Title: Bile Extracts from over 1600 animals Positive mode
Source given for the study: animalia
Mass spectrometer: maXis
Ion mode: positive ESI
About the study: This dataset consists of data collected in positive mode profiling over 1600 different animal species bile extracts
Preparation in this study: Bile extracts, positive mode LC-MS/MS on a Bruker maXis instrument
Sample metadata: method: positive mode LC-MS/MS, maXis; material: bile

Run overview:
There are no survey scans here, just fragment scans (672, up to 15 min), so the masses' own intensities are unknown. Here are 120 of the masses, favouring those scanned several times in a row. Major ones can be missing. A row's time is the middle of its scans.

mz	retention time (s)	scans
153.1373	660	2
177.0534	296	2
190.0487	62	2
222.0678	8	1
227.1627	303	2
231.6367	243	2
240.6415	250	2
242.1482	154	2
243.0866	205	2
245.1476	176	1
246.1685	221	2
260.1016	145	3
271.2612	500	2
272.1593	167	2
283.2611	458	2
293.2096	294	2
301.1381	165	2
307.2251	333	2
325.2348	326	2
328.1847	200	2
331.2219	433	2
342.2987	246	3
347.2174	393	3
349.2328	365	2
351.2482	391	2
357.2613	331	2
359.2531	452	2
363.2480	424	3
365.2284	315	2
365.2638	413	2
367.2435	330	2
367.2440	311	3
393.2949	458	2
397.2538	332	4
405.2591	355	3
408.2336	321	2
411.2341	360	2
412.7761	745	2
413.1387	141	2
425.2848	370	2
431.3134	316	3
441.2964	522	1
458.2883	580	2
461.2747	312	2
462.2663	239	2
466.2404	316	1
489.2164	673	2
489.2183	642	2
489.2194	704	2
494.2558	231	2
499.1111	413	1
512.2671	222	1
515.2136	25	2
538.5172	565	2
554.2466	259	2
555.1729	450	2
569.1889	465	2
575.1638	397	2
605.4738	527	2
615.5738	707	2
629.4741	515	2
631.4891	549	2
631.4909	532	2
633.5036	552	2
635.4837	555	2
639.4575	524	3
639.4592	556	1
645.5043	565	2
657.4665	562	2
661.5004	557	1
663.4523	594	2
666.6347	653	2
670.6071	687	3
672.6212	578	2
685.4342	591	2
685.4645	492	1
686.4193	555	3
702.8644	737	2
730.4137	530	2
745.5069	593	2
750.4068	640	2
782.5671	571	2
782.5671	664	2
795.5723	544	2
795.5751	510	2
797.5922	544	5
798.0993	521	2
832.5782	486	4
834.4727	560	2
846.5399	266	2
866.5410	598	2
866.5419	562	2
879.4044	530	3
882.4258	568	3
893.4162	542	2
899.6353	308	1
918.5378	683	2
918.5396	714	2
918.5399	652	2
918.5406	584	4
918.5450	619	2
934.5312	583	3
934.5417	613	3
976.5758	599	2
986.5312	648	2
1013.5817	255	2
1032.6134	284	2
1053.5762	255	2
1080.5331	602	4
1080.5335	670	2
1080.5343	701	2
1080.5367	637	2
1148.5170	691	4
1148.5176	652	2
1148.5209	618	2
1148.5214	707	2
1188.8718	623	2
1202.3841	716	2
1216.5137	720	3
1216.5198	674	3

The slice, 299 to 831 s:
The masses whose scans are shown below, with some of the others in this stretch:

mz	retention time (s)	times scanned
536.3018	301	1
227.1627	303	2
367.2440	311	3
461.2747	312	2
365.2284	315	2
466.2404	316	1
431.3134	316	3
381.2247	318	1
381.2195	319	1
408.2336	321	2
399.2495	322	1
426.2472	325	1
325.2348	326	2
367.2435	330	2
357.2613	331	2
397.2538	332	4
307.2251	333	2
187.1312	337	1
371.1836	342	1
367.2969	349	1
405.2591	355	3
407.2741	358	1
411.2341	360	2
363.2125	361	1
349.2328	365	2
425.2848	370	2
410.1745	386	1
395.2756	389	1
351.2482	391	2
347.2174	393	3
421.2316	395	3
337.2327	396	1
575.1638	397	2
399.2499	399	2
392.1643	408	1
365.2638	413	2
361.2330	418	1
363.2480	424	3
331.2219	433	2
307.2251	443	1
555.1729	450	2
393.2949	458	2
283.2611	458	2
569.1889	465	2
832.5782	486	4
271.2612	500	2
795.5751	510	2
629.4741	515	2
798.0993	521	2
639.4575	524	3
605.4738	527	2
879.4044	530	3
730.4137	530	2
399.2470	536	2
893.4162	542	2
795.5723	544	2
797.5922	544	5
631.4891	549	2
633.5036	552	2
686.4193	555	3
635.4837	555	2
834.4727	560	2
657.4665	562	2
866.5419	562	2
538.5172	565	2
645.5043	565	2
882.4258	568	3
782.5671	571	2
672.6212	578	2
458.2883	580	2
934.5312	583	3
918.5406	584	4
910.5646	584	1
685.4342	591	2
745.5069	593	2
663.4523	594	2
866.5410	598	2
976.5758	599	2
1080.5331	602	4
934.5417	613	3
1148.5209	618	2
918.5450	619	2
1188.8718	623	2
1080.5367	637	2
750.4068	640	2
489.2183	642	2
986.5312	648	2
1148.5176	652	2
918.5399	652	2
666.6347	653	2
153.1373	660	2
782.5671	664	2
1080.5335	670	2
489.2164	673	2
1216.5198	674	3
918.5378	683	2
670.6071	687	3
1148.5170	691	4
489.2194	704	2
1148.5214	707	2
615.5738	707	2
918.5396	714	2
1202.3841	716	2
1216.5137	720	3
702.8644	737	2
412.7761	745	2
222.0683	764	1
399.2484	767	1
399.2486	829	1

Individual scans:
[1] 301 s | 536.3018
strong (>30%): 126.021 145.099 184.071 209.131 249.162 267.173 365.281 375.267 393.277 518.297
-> No annotation.

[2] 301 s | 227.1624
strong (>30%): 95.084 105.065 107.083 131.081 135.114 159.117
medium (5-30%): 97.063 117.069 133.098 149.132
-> Likely formula C13H22O3 ([M+H]+, ion C13H23O3+). Much of the strong signal is not assigned to this ion.

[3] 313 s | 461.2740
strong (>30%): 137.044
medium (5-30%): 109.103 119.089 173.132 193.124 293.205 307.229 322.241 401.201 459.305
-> By mass alone: 173.132 C13H17+.

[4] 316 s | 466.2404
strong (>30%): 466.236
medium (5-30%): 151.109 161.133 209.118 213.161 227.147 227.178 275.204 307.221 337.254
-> By mass alone: 161.133 C12H17+.

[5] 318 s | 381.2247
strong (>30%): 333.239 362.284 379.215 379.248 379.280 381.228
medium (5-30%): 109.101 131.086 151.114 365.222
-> By mass alone: 109.101 C8H13+.

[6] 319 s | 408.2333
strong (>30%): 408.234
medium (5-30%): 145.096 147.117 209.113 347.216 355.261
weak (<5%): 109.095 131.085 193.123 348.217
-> By mass alone: 131.085 C10H11+.

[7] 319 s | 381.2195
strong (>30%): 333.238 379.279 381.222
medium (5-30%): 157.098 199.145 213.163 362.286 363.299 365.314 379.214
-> No annotation.

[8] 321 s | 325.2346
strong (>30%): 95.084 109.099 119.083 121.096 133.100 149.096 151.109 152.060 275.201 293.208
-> Mass differences fit CH4O to 293.208. Best ion formula, uncertain: C19H33O4+. Confidence 0.80.

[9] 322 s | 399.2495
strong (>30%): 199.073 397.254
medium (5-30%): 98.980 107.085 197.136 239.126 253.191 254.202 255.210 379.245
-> Mass differences fit C6H10O4 to 253.191. The ion is C18H40O7P+. This scan alone may not settle the call.

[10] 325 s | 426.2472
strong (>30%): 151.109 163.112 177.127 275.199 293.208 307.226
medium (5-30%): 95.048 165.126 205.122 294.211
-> Best ion formula, uncertain: C22H36NO7+. Confidence 0.54.

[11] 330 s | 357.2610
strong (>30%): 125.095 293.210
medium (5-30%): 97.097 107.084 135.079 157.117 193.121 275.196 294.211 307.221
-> Best ion formula, uncertain: C20H37O5+. Confidence 0.54.

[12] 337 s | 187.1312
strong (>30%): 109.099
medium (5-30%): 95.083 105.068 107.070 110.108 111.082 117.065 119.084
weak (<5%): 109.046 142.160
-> Peaks explained: 109.099 C8H13+, 107.070 C4H11O3+. Best ion formula, uncertain: C10H19O3+. Confidence 0.76.

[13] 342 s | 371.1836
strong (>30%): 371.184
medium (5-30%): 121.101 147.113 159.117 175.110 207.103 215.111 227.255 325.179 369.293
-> Mass differences fit CH2O2 to 325.179. The ion is C22H27O5+.

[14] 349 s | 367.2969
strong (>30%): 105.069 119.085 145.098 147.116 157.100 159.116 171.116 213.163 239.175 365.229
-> Best ion formula, uncertain: C26H39O+. Confidence 0.79.

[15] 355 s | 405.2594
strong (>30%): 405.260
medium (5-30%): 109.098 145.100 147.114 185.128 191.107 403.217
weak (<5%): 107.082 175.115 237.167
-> Fragment formulas: 237.167 C11H25O5+, 191.107 C12H15O2+, 145.100 C11H13+. Best ion formula, uncertain: C22H38NaO5+.

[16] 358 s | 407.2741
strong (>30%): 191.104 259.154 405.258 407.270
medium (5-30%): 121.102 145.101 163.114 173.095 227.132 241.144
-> By mass alone: 145.101 C11H13+.

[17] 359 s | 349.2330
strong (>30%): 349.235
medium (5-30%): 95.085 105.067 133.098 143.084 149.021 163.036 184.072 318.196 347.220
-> By mass alone: 95.085 C7H11+.

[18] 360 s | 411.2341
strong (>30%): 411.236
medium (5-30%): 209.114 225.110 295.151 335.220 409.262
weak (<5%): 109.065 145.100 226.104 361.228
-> By mass alone: 109.065 C7H9O+.

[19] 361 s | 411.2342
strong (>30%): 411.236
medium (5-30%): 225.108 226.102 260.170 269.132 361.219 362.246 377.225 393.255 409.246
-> No confident match or formula.

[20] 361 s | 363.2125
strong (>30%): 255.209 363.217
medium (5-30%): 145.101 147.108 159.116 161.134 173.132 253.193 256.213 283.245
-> Mass differences fit HPO3 to 283.245. By mass alone: 173.132 C13H17+, 159.116 C12H15+, 145.101 C11H13+.

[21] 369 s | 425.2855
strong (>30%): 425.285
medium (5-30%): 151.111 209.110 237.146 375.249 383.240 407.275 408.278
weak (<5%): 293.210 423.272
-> Mass differences fit H2O to 407.275, C3H6 to 383.240.

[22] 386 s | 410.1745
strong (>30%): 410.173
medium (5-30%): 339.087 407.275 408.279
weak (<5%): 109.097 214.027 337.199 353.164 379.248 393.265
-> No annotation.

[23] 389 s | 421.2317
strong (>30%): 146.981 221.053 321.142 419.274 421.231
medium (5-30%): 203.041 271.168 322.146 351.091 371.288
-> Likely Tri(butoxyethyl)phosphate, CCCCOCCOP(=O)(OCCOCCCC)OCCOCCCC or a close isomer (C18H39O7P, [M+Na]+). Confidence 0.83. Likely class: Organic phosphoric acids and derivatives.
Possible structures for C18H39O7P [M+Na]+ (probability):
Tri(butoxyethyl)phosphate, CCCCOCCOP(=O)(OCCOCCCC)OCCOCCCC 49%
tris[2-(2-methylpropoxy)ethyl] phosphate, CC(C)COCCOP(=O)(OCCOCC(C)C)OCCOCC(C)C 12%
tris[2-[(2-methylpropan-2-yl)oxy]ethyl] phosphate, CC(C)(C)OCCOP(=O)(OCCOC(C)(C)C)OCCOC(C)(C)C 7%
other 32%

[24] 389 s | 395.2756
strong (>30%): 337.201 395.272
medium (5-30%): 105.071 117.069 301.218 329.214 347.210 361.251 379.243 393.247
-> By mass alone: 117.069 C9H9+.

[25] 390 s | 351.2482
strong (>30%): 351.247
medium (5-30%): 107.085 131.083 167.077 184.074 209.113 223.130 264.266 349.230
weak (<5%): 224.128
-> By mass alone: 107.085 C8H11+.

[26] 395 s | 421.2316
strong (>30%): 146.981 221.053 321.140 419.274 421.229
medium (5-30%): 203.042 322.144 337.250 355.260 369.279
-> The ion is C18H39NaO7P+. Confidence 0.99. Likely class: Organic phosphoric acids and derivatives.

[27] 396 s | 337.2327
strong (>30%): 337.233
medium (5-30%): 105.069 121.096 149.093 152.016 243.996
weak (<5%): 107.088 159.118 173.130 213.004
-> By mass alone: 105.069 C8H9+.

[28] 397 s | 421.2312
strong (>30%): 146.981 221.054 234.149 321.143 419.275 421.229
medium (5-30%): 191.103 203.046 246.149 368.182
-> Tentatively Tri(butoxyethyl)phosphate, CCCCOCCOP(=O)(OCCOCCCC)OCCOCCCC (C18H39O7P, [M+Na]+). Confidence 0.58. Likely class: Organic phosphoric acids and derivatives.
Possible structures for C18H39O7P [M+Na]+ (probability):
Tri(butoxyethyl)phosphate, CCCCOCCOP(=O)(OCCOCCCC)OCCOCCCC 63%
other 37%

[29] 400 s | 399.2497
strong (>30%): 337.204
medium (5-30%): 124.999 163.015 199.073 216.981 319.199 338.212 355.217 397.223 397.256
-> Best ion formula, uncertain: C18H40O7P+. This scan alone may not settle the call. Much of the strong signal is not assigned to this ion.

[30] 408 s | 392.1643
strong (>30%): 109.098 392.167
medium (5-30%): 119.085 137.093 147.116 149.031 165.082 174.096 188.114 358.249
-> By mass alone: 147.116 C11H15+, 119.085 C9H11+.

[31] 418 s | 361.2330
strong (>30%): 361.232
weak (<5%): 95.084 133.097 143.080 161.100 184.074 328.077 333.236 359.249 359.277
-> Mass differences fit CO to 333.236.

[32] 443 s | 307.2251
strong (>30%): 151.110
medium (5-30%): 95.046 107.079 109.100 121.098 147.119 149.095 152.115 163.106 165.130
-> Assigned product ions: 151.110 C10H15O+, 149.095 C10H13O+, 109.100 C8H13+. The ion is C19H31O3+. Much of the strong signal is not assigned to this ion.

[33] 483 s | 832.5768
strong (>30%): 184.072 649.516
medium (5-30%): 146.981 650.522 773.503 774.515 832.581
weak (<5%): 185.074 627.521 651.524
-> Mass differences fit C3H9N to 773.503. Best ion formula, uncertain: C46H84NNaO8P+. Confidence 0.61. Likely class: Glycerophospholipids.

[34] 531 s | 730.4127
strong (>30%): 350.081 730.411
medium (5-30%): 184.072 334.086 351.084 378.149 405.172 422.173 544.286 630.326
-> Candidate ion formulas, none certain: C40H60NO11+, score 0.16.

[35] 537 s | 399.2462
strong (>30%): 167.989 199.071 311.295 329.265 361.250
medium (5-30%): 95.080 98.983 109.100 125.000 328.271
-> Best ion formula, uncertain: C18H40O7P+. This scan alone may not settle the call. Much of the strong signal is not assigned to this ion.

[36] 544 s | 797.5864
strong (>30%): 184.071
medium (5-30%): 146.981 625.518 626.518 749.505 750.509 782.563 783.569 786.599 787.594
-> Best ion formula, uncertain: C45H83NO8P+.

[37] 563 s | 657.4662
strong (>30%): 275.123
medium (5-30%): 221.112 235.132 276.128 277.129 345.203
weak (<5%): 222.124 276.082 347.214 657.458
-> Candidate ion formulas, none certain: C35H65N2O9+, score 0.11.

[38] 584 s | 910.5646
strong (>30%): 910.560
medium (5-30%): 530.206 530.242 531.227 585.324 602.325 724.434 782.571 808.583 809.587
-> No annotation.

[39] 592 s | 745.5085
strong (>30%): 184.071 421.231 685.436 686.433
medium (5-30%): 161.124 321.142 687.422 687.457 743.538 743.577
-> Mass differences fit C3H9N to 686.433. Best ion formula, uncertain: C39H74N2O9P+. This scan alone may not settle the call. Confidence 0.77.

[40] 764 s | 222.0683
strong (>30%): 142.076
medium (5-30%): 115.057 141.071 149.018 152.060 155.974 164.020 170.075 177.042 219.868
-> The ion is C12H13ClNO+. This scan alone may not settle the call. Confidence 0.95.

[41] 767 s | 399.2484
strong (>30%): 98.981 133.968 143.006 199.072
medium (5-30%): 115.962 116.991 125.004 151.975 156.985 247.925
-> Tentatively Tri(butoxyethyl)phosphate, CCCCOCCOP(=O)(OCCOCCCC)OCCOCCCC (C18H39O7P, [M+H]+). Much of the strong signal is not assigned to this ion.

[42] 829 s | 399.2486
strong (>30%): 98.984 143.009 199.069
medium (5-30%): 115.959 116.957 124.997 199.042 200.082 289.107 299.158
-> Fragment formulas: 299.158 C12H28O6P+, 143.009 C2H8O5P+, 98.984 H4O4P+. Best ion formula, uncertain: C18H40O7P+.

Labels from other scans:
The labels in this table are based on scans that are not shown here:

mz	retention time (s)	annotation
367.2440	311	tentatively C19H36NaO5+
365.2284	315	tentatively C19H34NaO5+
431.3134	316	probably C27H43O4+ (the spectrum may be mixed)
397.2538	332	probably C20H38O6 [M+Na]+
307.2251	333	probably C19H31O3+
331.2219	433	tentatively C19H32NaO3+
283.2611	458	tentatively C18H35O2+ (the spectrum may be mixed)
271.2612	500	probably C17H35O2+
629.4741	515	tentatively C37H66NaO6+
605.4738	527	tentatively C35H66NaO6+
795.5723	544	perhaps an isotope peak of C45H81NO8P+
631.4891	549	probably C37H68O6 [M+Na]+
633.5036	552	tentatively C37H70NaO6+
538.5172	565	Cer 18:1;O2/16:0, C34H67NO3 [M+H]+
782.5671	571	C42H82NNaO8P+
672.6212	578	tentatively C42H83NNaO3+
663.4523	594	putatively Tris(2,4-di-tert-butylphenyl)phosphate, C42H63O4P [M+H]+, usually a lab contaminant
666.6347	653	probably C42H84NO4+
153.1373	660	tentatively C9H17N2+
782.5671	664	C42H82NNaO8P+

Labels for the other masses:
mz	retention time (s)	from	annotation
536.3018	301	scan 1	no label
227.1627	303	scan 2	probably C13H22O3 [M+H]+ (the spectrum may be mixed)
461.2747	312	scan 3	no label
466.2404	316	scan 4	no label
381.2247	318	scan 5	no label
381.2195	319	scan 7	no label
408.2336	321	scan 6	no label
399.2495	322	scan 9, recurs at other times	probably C18H40O7P+ (perhaps background, or a peak's tail)
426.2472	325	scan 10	tentatively C22H36NO7+
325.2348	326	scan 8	tentatively C19H33O4+
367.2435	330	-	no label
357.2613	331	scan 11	tentatively C20H37O5+
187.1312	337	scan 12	tentatively C10H19O3+
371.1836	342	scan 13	probably C22H27O5+
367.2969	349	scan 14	tentatively C26H39O+
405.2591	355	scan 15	tentatively C22H38NaO5+
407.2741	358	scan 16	no label
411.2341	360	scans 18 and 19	no label
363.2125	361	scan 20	no label
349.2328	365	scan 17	no label
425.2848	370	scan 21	no label
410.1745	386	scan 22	no label
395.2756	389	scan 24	no label
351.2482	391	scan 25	no label
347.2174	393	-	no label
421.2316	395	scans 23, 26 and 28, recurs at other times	likely Tri(butoxyethyl)phosphate or an isomer, C18H39O7P [M+Na]+, usually a lab contaminant (perhaps background, or a peak's tail)
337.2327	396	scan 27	no label
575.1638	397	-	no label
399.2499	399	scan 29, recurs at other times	tentatively C18H40O7P+ (the spectrum may be mixed) (perhaps background, or a peak's tail)
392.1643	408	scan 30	no label
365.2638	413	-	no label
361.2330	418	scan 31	no label
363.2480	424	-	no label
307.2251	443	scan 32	probably C19H31O3+ (the spectrum may be mixed)
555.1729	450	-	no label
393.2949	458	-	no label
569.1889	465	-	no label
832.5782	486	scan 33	tentatively C46H84NNaO8P+
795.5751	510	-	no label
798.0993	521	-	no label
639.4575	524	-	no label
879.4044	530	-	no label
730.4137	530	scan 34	no label
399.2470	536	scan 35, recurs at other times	tentatively C18H40O7P+ (the spectrum may be mixed) (perhaps background, or a peak's tail)
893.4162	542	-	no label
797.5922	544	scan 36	perhaps an isotope peak of C45H83NO8P+
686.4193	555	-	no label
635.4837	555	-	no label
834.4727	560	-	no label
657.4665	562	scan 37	no label
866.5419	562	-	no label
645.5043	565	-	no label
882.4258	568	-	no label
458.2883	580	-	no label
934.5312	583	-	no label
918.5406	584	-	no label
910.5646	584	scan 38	no label
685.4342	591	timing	probably [M+Na]+ of the molecule that gives 663.4523 (putatively Tris(2,4-di-tert-butylphenyl)phosphate), usually a lab contaminant
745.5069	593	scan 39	tentatively C39H74N2O9P+
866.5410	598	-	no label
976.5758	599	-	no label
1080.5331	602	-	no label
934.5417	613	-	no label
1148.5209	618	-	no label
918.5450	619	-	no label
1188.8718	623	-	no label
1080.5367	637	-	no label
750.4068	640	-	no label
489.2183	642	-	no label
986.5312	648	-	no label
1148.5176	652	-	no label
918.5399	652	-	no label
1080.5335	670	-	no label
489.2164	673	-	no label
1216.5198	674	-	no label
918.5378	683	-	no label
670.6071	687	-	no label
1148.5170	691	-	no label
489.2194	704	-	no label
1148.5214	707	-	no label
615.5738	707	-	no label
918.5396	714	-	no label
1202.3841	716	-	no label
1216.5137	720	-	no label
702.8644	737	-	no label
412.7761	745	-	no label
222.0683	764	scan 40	probably C12H13ClNO+
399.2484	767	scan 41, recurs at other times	tentatively Tri(butoxyethyl)phosphate, C18H39O7P [M+H]+ (the spectrum may be mixed), usually a lab contaminant (perhaps background, or a peak's tail)
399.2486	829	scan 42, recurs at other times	tentatively C18H40O7P+ (perhaps background, or a peak's tail)

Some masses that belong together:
- At 594 s, 2 masses probably come from one molecule, putatively Tris(2,4-di-tert-butylphenyl)phosphate (C42H63O4P), usually a lab contaminant: 663.4523 [M+H]+ and 685.4342 [M+Na]+.